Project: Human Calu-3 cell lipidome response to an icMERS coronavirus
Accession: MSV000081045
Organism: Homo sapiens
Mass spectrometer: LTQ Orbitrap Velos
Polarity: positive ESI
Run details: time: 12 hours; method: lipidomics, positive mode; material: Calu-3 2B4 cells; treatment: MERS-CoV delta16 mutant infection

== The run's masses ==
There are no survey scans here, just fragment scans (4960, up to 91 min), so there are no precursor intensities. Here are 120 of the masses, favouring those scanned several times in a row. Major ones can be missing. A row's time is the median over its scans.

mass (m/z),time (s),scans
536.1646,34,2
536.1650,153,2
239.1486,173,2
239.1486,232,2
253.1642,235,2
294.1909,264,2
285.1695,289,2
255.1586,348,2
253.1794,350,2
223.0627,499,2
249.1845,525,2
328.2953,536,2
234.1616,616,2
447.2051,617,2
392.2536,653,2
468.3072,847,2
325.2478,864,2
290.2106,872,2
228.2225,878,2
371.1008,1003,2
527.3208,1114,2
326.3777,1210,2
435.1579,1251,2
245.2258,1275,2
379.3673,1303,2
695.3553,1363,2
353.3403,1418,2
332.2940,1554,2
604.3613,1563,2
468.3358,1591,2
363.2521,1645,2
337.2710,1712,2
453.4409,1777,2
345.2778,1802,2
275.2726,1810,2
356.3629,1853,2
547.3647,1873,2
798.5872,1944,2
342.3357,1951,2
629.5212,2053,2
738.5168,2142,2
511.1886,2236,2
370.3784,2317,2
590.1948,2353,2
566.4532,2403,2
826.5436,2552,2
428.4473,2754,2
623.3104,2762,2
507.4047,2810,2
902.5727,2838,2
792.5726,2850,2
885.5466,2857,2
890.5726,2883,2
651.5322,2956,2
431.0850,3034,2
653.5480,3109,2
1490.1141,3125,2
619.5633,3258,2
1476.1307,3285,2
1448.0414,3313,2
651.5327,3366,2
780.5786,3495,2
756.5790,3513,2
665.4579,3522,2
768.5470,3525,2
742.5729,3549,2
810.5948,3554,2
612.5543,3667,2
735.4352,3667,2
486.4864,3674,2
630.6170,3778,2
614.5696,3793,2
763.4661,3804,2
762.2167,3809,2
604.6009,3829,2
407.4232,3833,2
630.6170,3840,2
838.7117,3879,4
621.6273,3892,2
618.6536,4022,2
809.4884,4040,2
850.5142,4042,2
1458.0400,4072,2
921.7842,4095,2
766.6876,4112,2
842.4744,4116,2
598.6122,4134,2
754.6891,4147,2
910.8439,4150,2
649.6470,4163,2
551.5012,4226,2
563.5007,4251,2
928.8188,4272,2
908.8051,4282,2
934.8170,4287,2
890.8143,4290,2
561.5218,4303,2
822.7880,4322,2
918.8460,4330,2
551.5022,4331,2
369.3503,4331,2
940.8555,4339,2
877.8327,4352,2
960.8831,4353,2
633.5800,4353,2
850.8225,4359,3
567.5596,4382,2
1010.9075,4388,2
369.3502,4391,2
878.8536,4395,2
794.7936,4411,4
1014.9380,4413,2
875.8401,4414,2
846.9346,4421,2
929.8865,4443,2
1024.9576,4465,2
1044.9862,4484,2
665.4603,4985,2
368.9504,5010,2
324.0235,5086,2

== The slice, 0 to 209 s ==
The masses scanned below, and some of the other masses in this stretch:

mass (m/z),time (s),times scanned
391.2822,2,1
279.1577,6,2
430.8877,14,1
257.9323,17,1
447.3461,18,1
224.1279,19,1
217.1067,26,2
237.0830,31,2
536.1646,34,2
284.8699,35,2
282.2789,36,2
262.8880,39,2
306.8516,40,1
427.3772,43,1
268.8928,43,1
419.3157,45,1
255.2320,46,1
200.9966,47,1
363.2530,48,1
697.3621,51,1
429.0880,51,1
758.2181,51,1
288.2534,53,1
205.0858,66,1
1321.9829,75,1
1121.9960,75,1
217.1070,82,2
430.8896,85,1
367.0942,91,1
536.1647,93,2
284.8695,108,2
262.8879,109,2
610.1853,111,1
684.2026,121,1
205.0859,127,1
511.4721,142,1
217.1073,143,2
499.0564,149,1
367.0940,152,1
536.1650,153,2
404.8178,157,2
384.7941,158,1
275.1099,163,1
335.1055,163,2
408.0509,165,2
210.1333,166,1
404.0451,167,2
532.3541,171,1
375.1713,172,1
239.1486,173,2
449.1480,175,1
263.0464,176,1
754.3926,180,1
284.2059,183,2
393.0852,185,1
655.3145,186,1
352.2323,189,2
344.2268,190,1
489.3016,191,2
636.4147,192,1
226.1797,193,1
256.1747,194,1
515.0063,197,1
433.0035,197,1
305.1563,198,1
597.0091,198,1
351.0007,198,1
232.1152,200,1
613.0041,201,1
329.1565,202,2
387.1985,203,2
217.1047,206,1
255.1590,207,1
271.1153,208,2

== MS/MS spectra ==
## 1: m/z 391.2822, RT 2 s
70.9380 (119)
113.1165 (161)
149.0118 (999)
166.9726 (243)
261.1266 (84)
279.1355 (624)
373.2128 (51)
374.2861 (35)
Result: Ion formula probably C24H39O4+. A better scan would help confirm this. Some main peaks are unassigned, so the spectrum may be mixed.

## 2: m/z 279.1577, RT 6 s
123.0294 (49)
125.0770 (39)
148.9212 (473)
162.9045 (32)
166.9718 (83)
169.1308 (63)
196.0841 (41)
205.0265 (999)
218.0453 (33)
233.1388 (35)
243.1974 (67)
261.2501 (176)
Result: The ion is C16H23O4+. A better scan would help confirm this. Some main peaks are unassigned, so the spectrum may be mixed.

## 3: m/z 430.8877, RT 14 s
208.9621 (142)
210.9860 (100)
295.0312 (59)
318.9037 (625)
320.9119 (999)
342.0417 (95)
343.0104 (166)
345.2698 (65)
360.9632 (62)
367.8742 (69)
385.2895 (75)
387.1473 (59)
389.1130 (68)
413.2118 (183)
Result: Reads as inorganic or metal-containing ion. A better scan would help confirm this.

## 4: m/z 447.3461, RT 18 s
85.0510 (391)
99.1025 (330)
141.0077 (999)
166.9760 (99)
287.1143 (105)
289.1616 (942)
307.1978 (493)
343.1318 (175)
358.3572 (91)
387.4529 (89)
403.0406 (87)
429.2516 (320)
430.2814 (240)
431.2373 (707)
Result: Ion formula probably C28H47O4+. Some main peaks are unassigned, so the spectrum may be mixed.

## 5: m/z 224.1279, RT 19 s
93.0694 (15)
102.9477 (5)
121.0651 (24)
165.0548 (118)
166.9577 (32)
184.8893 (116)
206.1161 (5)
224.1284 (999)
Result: Ion formula probably C12H18NO3+. This spectrum alone may not be enough to confirm it.
Fragment ions:
- 224.1284 C12H18NO3+ (precursor)
- 165.0548 C9H9O3+ (loss of C3H9N)
- 121.0651 C8H9O+ (loss of C4H9NO2)
- 93.0694 C7H9+ (loss of C5H9NO3)

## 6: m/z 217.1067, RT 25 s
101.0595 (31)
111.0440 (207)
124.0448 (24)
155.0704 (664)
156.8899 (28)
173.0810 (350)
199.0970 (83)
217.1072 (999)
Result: Ion formula probably C10H17O5+. This spectrum alone may not be enough to confirm it.
Fragment ions:
- 217.1072 C10H17O5+ (precursor)
- 199.0970 C10H15O4+ (loss of H2O)
- 173.0810 C8H13O4+ (loss of C2H4O)
- 155.0704 C8H11O3+ (loss of C2H6O2)
- 111.0440 C6H7O2+ (loss of C4H10O3)
- 101.0595 C5H9O2+ (loss of C5H8O3)
Candidates, with the chance of each:
- bis(2-hydroxyethyl) hexanedioate, O=C(CCCCC(=O)OCCO)OCCO as [M+H-H2O]+: 9%
- Lactone G (AA-DEG), O=C1CCCCC(=O)OCCOCCO1 as [M+H]+: 9%
- 6-[2-(2-hydroxyethoxy)ethoxy]-6-oxohexanoic acid, O=C(O)CCCCC(=O)OCCOCCO as [M+H-H2O]+: 6%
- not listed: 76%

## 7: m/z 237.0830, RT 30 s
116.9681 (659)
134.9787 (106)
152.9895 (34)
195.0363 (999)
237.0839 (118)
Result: Reads as inorganic or metal-containing ion.

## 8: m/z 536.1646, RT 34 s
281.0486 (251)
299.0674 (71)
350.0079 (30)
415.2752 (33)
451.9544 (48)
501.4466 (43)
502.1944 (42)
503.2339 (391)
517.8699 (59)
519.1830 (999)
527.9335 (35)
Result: Reads as siloxane background ion. A better scan would help confirm this.

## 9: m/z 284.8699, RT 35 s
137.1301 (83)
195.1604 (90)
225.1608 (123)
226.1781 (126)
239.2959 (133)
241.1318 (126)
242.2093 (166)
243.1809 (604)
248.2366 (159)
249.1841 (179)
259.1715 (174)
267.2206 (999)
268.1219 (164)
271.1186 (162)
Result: Reads as inorganic or metal-containing ion. A better scan would help confirm this.

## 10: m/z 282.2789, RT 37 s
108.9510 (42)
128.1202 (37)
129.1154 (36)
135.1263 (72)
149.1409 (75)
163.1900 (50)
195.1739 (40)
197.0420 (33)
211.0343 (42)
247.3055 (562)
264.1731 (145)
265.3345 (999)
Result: The ion is C18H36NO+. A better scan would help confirm this. Some main peaks are unassigned, so the spectrum may be mixed.

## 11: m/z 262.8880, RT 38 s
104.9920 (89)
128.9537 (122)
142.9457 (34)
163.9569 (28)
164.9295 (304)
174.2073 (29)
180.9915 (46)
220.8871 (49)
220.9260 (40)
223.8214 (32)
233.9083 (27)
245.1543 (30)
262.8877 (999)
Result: Reads as inorganic or metal-containing ion.

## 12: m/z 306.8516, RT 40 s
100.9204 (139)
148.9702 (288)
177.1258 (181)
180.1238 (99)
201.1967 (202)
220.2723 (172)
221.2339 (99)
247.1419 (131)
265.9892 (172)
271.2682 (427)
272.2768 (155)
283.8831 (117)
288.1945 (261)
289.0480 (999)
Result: Reads as inorganic or metal-containing ion. A better scan would help confirm this.

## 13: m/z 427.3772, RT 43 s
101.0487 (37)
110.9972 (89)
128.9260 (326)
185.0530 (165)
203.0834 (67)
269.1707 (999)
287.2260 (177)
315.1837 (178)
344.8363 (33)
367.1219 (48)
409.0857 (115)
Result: Ion formula probably C26H51O4+. A better scan would help confirm this. Some main peaks are unassigned, so the spectrum may be mixed.

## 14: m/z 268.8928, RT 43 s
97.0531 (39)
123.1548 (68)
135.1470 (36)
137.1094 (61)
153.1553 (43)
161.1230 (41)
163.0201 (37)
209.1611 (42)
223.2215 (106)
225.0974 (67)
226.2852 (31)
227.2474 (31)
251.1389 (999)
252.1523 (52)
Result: Reads as inorganic or metal-containing ion. A better scan would help confirm this.

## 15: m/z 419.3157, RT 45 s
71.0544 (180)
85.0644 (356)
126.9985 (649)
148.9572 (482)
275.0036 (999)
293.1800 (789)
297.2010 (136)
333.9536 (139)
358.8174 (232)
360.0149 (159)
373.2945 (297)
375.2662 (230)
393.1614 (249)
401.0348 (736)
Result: Ion formula probably C26H43O4+. A better scan would help confirm this. Some main peaks are unassigned, so the spectrum may be mixed.

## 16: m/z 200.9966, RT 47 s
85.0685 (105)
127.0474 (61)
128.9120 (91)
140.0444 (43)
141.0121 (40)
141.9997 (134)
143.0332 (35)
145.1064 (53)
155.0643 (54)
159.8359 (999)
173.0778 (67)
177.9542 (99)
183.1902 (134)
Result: Reads as inorganic or metal-containing ion. A better scan would help confirm this.

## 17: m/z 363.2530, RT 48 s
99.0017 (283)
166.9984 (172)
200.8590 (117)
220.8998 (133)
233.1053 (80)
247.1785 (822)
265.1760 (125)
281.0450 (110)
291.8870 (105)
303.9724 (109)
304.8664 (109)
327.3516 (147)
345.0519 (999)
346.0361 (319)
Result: Ion formula probably C22H35O4+. A better scan would help confirm this. Some main peaks are unassigned, so the spectrum may be mixed.

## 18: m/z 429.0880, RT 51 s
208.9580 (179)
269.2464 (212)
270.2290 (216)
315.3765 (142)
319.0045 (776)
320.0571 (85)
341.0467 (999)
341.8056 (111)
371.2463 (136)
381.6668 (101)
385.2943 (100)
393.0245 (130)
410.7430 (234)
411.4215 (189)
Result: Reads as siloxane background ion. A better scan would help confirm this.

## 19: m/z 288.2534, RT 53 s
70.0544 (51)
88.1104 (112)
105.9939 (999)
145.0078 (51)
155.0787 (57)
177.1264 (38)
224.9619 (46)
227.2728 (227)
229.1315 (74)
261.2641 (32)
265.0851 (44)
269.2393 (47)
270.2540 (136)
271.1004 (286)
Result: Ion formula probably C16H34NO3+. A better scan would help confirm this. Some main peaks are unassigned, so the spectrum may be mixed.

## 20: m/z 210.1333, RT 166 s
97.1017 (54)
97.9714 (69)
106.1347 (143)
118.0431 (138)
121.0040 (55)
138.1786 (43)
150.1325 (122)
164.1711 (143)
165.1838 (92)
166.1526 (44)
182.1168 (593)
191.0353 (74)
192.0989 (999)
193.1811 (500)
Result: The ion is C8H20NO5+. A better scan would help confirm this. Some main peaks are unassigned, so the spectrum may be mixed.

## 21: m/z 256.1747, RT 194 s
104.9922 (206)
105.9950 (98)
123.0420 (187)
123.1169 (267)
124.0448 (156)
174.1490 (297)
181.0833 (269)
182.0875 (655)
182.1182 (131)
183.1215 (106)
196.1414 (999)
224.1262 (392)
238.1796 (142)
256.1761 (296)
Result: Ion formula probably C10H26NO6+. This ion alone may not settle the call.

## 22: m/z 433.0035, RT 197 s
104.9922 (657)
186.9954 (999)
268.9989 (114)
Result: Likely salt cluster ion: C10H15O10Na6+.

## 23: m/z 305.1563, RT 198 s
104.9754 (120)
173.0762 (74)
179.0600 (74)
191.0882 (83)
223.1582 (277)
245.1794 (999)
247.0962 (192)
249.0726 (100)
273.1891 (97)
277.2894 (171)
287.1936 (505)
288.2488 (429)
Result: The ion is C12H26NaO7+. This ion alone may not settle the call. Some main peaks are unassigned, so the spectrum may be mixed.

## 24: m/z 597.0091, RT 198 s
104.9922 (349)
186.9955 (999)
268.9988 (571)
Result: Likely salt cluster ion: C14H21O14Na8+.

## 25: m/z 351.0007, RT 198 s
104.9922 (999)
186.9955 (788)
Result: Likely salt cluster ion: C8H12O8Na5+.

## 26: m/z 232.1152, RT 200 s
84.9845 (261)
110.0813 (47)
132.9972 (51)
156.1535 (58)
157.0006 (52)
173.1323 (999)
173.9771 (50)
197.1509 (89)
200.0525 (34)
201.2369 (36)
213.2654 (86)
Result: The ion is C8H19NNaO5+. This ion alone may not settle the call. Some main peaks are unassigned, so the spectrum may be mixed.

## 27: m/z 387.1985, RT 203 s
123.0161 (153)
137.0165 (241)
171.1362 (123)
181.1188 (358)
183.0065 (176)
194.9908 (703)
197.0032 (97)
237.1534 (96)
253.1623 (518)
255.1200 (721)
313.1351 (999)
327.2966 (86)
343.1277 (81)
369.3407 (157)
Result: Ion formula probably C17H32NaO8+. A better scan would help confirm this.

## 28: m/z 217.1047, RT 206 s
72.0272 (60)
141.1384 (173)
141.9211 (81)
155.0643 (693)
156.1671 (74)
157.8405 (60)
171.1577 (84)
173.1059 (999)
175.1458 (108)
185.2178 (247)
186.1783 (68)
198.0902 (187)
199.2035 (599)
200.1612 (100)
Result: No annotation.

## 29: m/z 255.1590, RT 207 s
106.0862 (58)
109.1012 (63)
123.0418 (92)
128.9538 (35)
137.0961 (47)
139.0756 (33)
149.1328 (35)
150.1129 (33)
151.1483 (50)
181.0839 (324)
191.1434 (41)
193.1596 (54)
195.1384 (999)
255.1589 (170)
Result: Likely formula C14H22O4 ([M+H]+, ion C14H23O4+).
Fragment ions:
- 255.1589 C14H23O4+ (precursor)
- 195.1384 C12H19O2+ (loss of C2H4O2)
- 193.1596 C13H21O+ (loss of CH2O3)
- 191.1434 C13H19O+ (loss of CH2O2 + H2O)
- 151.1483 C11H19+ (loss of C3H4O4)
- 137.0961 C9H13O+ (loss of C5H10O3)
- 109.1012 C8H13+ (loss of C6H10O4)

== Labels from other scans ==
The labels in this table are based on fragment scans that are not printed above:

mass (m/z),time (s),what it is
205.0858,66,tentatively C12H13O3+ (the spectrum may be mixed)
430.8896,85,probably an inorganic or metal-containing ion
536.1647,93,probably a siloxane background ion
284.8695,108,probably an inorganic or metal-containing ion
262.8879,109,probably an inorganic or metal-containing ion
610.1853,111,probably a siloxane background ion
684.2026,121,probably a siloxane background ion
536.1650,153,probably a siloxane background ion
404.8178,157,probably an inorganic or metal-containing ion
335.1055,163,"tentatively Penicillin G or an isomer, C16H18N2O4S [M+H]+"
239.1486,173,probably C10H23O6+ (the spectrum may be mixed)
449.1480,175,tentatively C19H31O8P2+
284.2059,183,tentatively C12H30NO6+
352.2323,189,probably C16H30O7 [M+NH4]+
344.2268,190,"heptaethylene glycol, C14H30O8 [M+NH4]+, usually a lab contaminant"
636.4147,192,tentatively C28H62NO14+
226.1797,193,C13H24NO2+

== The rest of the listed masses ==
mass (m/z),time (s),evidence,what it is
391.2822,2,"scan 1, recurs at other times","tentatively C24H39O4+ (the spectrum may be mixed) (perhaps background, or a peak's tail)"
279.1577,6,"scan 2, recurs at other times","probably C16H23O4+ (the spectrum may be mixed) (perhaps background, or a peak's tail)"
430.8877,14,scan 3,probably an inorganic or metal-containing ion
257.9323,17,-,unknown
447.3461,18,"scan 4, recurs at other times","tentatively C28H47O4+ (the spectrum may be mixed) (perhaps background, or a peak's tail)"
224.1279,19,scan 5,tentatively C12H18NO3+
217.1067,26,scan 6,tentatively C10H17O5+
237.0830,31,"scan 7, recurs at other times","probably an inorganic or metal-containing ion (perhaps background, or a peak's tail)"
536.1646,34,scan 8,probably a siloxane background ion
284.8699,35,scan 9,probably an inorganic or metal-containing ion
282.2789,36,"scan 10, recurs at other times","probably C18H36NO+ (the spectrum may be mixed) (perhaps background, or a peak's tail)"
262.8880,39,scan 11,probably an inorganic or metal-containing ion
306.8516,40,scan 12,probably an inorganic or metal-containing ion
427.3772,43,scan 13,tentatively C26H51O4+ (the spectrum may be mixed)
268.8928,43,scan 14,probably an inorganic or metal-containing ion
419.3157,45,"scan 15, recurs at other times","tentatively C26H43O4+ (the spectrum may be mixed) (perhaps background, or a peak's tail)"
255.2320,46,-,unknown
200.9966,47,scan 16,probably an inorganic or metal-containing ion
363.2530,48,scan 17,tentatively C22H35O4+ (the spectrum may be mixed)
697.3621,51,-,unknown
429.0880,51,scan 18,probably a siloxane background ion
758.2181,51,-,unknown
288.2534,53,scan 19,tentatively C16H34NO3+ (the spectrum may be mixed)
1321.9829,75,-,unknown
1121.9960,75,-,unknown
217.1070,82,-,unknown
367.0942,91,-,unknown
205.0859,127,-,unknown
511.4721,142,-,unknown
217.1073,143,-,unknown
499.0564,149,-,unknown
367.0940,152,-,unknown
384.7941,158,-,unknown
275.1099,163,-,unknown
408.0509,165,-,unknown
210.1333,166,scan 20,probably C8H20NO5+ (the spectrum may be mixed)
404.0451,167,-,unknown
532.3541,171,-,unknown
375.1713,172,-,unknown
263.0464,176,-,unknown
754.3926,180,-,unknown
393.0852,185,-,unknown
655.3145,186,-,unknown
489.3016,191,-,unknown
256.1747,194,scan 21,tentatively C10H26NO6+
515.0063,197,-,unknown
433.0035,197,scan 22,probably a salt cluster ion
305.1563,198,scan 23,probably C12H26NaO7+ (the spectrum may be mixed)
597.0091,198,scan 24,probably a salt cluster ion
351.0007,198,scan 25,probably a salt cluster ion
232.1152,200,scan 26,probably C8H19NNaO5+ (the spectrum may be mixed)
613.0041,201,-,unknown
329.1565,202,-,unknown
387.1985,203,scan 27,tentatively C17H32NaO8+
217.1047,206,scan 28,unknown
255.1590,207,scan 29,probably C14H22O4 [M+H]+
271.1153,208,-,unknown